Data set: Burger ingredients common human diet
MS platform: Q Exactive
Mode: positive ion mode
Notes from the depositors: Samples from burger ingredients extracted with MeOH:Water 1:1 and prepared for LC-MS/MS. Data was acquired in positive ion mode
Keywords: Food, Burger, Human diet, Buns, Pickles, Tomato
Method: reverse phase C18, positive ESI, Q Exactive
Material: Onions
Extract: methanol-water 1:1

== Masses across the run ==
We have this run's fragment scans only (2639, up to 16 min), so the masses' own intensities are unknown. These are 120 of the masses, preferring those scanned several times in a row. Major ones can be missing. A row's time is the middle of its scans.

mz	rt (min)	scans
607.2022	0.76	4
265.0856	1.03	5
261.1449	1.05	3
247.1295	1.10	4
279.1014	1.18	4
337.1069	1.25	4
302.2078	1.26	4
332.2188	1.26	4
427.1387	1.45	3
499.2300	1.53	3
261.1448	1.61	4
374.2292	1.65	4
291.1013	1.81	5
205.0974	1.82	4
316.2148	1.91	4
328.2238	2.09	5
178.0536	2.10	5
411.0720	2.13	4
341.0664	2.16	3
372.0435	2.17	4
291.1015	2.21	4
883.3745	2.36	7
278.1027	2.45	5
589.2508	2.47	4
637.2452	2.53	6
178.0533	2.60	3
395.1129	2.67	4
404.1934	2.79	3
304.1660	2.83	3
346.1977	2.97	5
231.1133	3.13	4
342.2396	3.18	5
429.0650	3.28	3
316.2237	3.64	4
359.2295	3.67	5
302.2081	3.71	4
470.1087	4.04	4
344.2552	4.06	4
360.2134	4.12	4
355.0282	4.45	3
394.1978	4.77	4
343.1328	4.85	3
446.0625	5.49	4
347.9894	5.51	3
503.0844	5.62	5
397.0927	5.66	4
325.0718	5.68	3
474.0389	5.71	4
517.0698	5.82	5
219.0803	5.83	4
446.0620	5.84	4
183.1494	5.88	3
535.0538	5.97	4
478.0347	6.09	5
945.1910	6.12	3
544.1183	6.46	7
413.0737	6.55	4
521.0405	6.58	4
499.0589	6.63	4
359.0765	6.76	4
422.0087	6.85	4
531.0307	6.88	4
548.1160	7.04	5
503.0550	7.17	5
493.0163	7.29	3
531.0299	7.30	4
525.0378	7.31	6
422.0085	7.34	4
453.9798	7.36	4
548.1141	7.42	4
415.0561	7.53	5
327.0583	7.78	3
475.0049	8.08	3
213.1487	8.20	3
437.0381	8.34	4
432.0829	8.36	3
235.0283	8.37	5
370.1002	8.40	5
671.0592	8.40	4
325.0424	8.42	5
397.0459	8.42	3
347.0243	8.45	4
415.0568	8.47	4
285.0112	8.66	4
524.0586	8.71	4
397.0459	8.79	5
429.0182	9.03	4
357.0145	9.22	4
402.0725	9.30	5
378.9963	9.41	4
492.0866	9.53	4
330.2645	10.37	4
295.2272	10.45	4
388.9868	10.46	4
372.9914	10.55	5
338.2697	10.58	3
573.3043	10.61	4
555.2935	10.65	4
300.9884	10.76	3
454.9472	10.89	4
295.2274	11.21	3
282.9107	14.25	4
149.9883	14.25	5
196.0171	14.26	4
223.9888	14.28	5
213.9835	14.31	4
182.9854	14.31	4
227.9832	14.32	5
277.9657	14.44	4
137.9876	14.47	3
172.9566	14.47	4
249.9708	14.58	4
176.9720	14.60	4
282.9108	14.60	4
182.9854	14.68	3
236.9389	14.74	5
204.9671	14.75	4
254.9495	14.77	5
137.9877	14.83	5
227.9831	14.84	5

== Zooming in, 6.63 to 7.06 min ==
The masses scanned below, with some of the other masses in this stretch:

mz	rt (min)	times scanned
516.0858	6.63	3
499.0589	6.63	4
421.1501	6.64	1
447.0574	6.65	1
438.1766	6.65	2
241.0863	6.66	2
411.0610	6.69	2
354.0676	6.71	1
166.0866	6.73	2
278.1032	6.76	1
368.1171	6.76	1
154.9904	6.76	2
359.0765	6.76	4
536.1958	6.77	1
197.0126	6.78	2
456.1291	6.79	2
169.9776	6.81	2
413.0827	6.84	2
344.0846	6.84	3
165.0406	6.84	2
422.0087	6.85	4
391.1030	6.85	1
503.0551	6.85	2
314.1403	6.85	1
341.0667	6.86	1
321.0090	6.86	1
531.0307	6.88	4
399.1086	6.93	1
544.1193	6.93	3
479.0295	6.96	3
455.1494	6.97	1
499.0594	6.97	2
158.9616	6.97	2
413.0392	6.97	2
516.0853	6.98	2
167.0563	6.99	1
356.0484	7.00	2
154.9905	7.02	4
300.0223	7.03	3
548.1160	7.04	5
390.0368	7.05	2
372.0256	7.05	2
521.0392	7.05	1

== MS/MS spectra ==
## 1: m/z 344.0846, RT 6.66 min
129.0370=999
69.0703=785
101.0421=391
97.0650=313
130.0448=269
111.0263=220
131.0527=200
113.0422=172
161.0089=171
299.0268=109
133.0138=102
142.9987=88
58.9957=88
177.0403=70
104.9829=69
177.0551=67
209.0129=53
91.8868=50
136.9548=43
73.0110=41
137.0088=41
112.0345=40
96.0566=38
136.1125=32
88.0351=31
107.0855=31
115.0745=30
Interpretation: Mass differences fit C2H7N to 299.0268. Fragments with one fitting formula: 97.0650 C6H9O+, 69.0703 C5H9+. Formula: undetermined. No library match.

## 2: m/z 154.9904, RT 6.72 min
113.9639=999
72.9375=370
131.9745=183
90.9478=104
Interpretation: Likely inorganic or metal-containing ion. (p = 0.80)

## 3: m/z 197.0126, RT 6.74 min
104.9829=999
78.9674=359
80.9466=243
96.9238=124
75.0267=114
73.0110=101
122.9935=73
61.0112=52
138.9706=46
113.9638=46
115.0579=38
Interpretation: Ion formula probably C6H13OS3+. (p = 0.87).
Annotated peaks: 61.0112 C2H5S+; 73.0110 C3H5S+; 75.0267 C3H7S+; 78.9674 CH3S2+; 80.9466 HOS2+; 104.9829 C3H5S2+; 122.9935 C3H7OS2+; 138.9706 C3H7S3+
Ranked candidates for C6H12OS3 [M+H]+: 0.09 C=CC[S+]([O-])C(CS)CS (in silico); 0.03 CC=CSSSCC(C)O (in silico); 0.88 other

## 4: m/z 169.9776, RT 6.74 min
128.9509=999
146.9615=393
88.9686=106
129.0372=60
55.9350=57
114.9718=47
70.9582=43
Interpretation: Likely inorganic or metal-containing ion. (p = 0.80)

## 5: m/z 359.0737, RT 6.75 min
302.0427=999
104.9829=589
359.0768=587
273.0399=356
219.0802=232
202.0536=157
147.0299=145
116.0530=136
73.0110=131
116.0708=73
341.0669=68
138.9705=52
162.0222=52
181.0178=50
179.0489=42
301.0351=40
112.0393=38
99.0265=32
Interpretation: Ion formula probably C18H15O8+. (p = 0.59).
Annotated peaks: 104.9829 C2HO5+; 147.0299 C5H7O5+; 179.0489 C13H7O+; 219.0802 C16H11O+; 273.0399 C14H9O6+; 301.0351 C15H9O7+; 302.0427 C15H10O7+•; 341.0669 C18H13O7+; 359.0768 precursor
Ranked candidates for C18H14O8 [M+H]+: 0.08 COc1c(O)cc2oc(-c3ccc(O)cc3)c(OC(C)=O)c(=O)c2c1O; 0.06 COc1c(OC(C)=O)cc(O)c2c(=O)c(-c3ccc(O)c(O)c3)coc12; 0.86 other

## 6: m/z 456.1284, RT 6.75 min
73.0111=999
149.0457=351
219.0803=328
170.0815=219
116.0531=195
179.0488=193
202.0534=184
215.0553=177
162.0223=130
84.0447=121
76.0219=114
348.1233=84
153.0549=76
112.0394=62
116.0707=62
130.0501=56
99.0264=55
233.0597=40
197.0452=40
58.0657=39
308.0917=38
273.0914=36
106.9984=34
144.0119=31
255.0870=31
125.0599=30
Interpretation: Likely formula C16H29N3O6S3 ([M+H]+, ion C16H30N3O6S3+). (p = 0.80).
Annotated peaks: 73.0111 C3H5S+; 76.0219 C2H6NS+; 84.0447 C4H6NO+; 99.0264 C5H7S+; 112.0394 C5H6NO2+; 116.0531 C5H10NS+; 116.0707 C5H10NO2+; 130.0501 C5H8NO3+; 153.0549 C8H9O3+; 162.0223 C5H8NO3S+; 170.0815 C8H12NO3+; 202.0534 C8H12NO3S+
Ranked candidates for C16H29N3O6S3 [M+H]+: 0.11 CCCSSC(CC)SCC(NC(=O)CCC(N)C(=O)O)C(=O)NCC(=O)O (in silico); 0.89 other

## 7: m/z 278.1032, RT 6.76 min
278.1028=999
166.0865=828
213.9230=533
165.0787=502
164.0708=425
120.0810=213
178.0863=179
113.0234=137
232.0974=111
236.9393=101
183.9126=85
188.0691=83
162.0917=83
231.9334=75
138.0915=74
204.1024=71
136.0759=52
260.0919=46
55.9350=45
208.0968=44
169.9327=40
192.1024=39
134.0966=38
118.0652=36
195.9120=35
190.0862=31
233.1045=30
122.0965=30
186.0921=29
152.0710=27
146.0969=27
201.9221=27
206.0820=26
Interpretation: Likely formula C14H15NO5 ([M+H]+, ion C14H16NO5+). (p = 0.72).
Annotated peaks: 113.0234 C5H5O3+; 118.0652 C8H8N+; 120.0810 C8H10N+; 134.0966 C9H12N+; 136.0759 C8H10NO+; 138.0915 C8H12NO+; 162.0917 C10H12NO+; 164.0708 C9H10NO2+; 165.0787 C9H11NO2+•; 166.0865 C9H12NO2+; 178.0863 C10H12NO2+; 192.1024 C11H14NO2+; 204.1024 C12H14NO2+; 208.0968 C11H14NO3+; 232.0974 C13H14NO3+; 260.0919 C14H14NO4+; 278.1028 precursor

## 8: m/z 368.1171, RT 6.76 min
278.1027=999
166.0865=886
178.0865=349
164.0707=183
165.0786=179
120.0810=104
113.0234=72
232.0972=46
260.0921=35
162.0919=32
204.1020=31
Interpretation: Candidate ion formulas, none certain: C17H22NO6S+, score 0.82. The first would be C17H21NO6S as [M+H]+. Under C17H22NO6S+: assigned ions: 278.1027 C14H16NO5+, 232.0972 C13H14NO3+, 178.0865 C10H12NO2+, 166.0865 C9H12NO2+, 164.0707 C9H10NO2+, 120.0810 C8H10N+, 113.0234 C5H5O3+. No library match.

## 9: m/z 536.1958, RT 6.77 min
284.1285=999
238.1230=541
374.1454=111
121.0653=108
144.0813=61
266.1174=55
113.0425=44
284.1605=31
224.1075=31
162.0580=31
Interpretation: Fragments with one fitting formula: 144.0813 C10H10N+, 121.0653 C8H9O+. Candidate ion formulas, none certain: C26H34NO9S+, score 0.48. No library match.

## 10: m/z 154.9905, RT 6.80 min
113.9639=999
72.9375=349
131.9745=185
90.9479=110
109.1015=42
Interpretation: Likely inorganic or metal-containing ion. (p = 0.80)

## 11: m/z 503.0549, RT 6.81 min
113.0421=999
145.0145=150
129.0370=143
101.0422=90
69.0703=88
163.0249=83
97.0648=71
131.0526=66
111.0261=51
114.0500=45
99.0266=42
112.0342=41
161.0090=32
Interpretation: Fragments with one fitting formula: 97.0648 C6H9O+, 69.0703 C5H9+. Formula: undetermined. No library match.

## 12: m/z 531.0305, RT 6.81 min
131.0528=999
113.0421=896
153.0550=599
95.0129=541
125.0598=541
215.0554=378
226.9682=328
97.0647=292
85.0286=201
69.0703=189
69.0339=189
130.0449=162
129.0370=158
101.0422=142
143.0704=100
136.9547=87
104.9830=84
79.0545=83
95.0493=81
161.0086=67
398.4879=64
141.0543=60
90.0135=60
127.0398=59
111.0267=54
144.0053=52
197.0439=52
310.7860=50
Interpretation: Fragments with one fitting formula: 153.0550 C8H9O3+, 143.0704 C7H11O3+, 141.0543 C7H9O3+, 125.0598 C7H9O2+, 97.0647 C6H9O+, 95.0493 C6H7O+, 95.0129 C5H3O2+, 85.0286 C4H5O2+, 79.0545 C6H7+, 69.0703 C5H9+, 69.0339 C4H5O+. Formula: undetermined. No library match.

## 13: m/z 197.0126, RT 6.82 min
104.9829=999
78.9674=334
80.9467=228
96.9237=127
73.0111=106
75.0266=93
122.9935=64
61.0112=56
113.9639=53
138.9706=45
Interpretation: Ion formula probably C6H13OS3+. (p = 0.87).
Annotated peaks: 61.0112 C2H5S+; 73.0111 C3H5S+; 75.0266 C3H7S+; 78.9674 CH3S2+; 80.9467 HOS2+; 104.9829 C3H5S2+; 122.9935 C3H7OS2+; 138.9706 C3H7S3+
Ranked candidates for C6H12OS3 [M+H]+: 0.09 C=CC[S+]([O-])C(CS)CS (in silico); 0.03 CC=CSSSCC(C)O (in silico); 0.88 other

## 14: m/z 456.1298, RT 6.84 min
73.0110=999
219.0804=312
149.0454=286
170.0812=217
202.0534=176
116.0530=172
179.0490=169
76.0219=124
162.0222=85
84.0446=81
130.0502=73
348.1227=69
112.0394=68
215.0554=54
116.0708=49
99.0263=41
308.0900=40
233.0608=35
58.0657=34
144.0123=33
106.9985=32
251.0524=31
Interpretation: Likely formula C16H29N3O6S3 ([M+H]+, ion C16H30N3O6S3+). (p = 0.80).
Annotated peaks: 73.0110 C3H5S+; 76.0219 C2H6NS+; 84.0446 C4H6NO+; 99.0263 C5H7S+; 112.0394 C5H6NO2+; 116.0530 C5H10NS+; 116.0708 C5H10NO2+; 130.0502 C5H8NO3+; 162.0222 C5H8NO3S+; 170.0812 C8H12NO3+; 202.0534 C8H12NO3S+
Ranked candidates for C16H29N3O6S3 [M+H]+: 0.11 CCCSSC(CC)SCC(NC(=O)CCC(N)C(=O)O)C(=O)NCC(=O)O (in silico); 0.89 other

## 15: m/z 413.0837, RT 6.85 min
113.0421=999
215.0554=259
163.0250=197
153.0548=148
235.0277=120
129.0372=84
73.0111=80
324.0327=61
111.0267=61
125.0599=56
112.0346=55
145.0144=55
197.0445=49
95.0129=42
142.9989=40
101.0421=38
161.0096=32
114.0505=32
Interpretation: Ion formula probably C19H18NaO9+. This ion alone may not settle the call. Much of the strong signal is not assigned to this ion.

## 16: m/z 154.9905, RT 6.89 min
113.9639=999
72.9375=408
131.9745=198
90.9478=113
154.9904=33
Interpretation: Likely inorganic or metal-containing ion. (p = 0.80)

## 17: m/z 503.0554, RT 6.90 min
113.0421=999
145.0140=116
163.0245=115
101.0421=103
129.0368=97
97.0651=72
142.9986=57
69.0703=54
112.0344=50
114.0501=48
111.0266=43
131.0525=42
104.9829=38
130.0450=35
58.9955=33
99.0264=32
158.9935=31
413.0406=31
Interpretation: Fragments with one fitting formula: 97.0651 C6H9O+, 69.0703 C5H9+. Formula: undetermined. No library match.

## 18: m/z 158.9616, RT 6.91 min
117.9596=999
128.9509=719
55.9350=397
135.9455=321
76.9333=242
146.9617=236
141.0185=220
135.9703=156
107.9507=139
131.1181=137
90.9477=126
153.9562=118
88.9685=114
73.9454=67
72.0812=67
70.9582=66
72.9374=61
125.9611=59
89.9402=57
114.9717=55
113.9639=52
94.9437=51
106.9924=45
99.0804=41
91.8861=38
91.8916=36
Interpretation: Likely salt cluster ion. (p = 0.80)

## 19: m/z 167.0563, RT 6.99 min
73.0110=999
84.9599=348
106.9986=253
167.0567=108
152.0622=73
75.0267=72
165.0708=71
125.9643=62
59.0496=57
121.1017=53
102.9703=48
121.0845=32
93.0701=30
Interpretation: Fragments with one fitting formula: 59.0496 C3H7O+. Formula: undetermined. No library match.

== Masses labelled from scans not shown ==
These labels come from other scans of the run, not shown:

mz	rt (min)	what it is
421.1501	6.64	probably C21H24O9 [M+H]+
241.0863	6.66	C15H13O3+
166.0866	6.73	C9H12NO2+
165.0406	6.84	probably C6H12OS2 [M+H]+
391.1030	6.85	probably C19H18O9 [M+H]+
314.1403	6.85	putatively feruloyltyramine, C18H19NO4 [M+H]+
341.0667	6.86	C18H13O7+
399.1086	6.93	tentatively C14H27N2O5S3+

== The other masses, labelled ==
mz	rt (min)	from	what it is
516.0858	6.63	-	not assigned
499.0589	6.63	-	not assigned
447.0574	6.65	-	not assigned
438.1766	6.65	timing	probably [M+NH4]+ of the molecule that gives 421.1501 (C21H24O9)
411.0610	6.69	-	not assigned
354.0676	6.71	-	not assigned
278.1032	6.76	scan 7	probably C14H15NO5 [M+H]+
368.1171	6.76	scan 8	not assigned
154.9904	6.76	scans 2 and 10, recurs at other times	probably an inorganic or metal-containing ion (perhaps background, or a peak's tail)
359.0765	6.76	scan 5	tentatively C18H15O8+
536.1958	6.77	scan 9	not assigned
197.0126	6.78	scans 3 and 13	tentatively C6H13OS3+
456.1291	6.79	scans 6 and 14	probably C16H29N3O6S3 [M+H]+
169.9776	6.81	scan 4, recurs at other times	probably an inorganic or metal-containing ion (perhaps background, or a peak's tail)
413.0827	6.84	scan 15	tentatively C19H18NaO9+ (the spectrum may be mixed)
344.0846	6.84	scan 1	not assigned
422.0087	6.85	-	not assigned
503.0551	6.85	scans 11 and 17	not assigned
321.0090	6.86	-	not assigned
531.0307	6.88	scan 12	not assigned
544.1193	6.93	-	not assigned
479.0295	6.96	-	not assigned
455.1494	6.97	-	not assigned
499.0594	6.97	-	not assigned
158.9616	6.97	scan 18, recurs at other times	probably a salt cluster ion (perhaps background, or a peak's tail)
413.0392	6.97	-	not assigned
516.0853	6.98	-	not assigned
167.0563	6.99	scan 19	not assigned
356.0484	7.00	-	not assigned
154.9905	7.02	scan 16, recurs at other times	probably an inorganic or metal-containing ion (perhaps background, or a peak's tail)
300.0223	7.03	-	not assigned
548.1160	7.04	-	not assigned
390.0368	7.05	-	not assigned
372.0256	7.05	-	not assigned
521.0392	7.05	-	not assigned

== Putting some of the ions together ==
- At 6.64 min, 2 masses probably come from one molecule, C21H24O9: 421.1501 [M+H]+ and 438.1766 [M+NH4]+.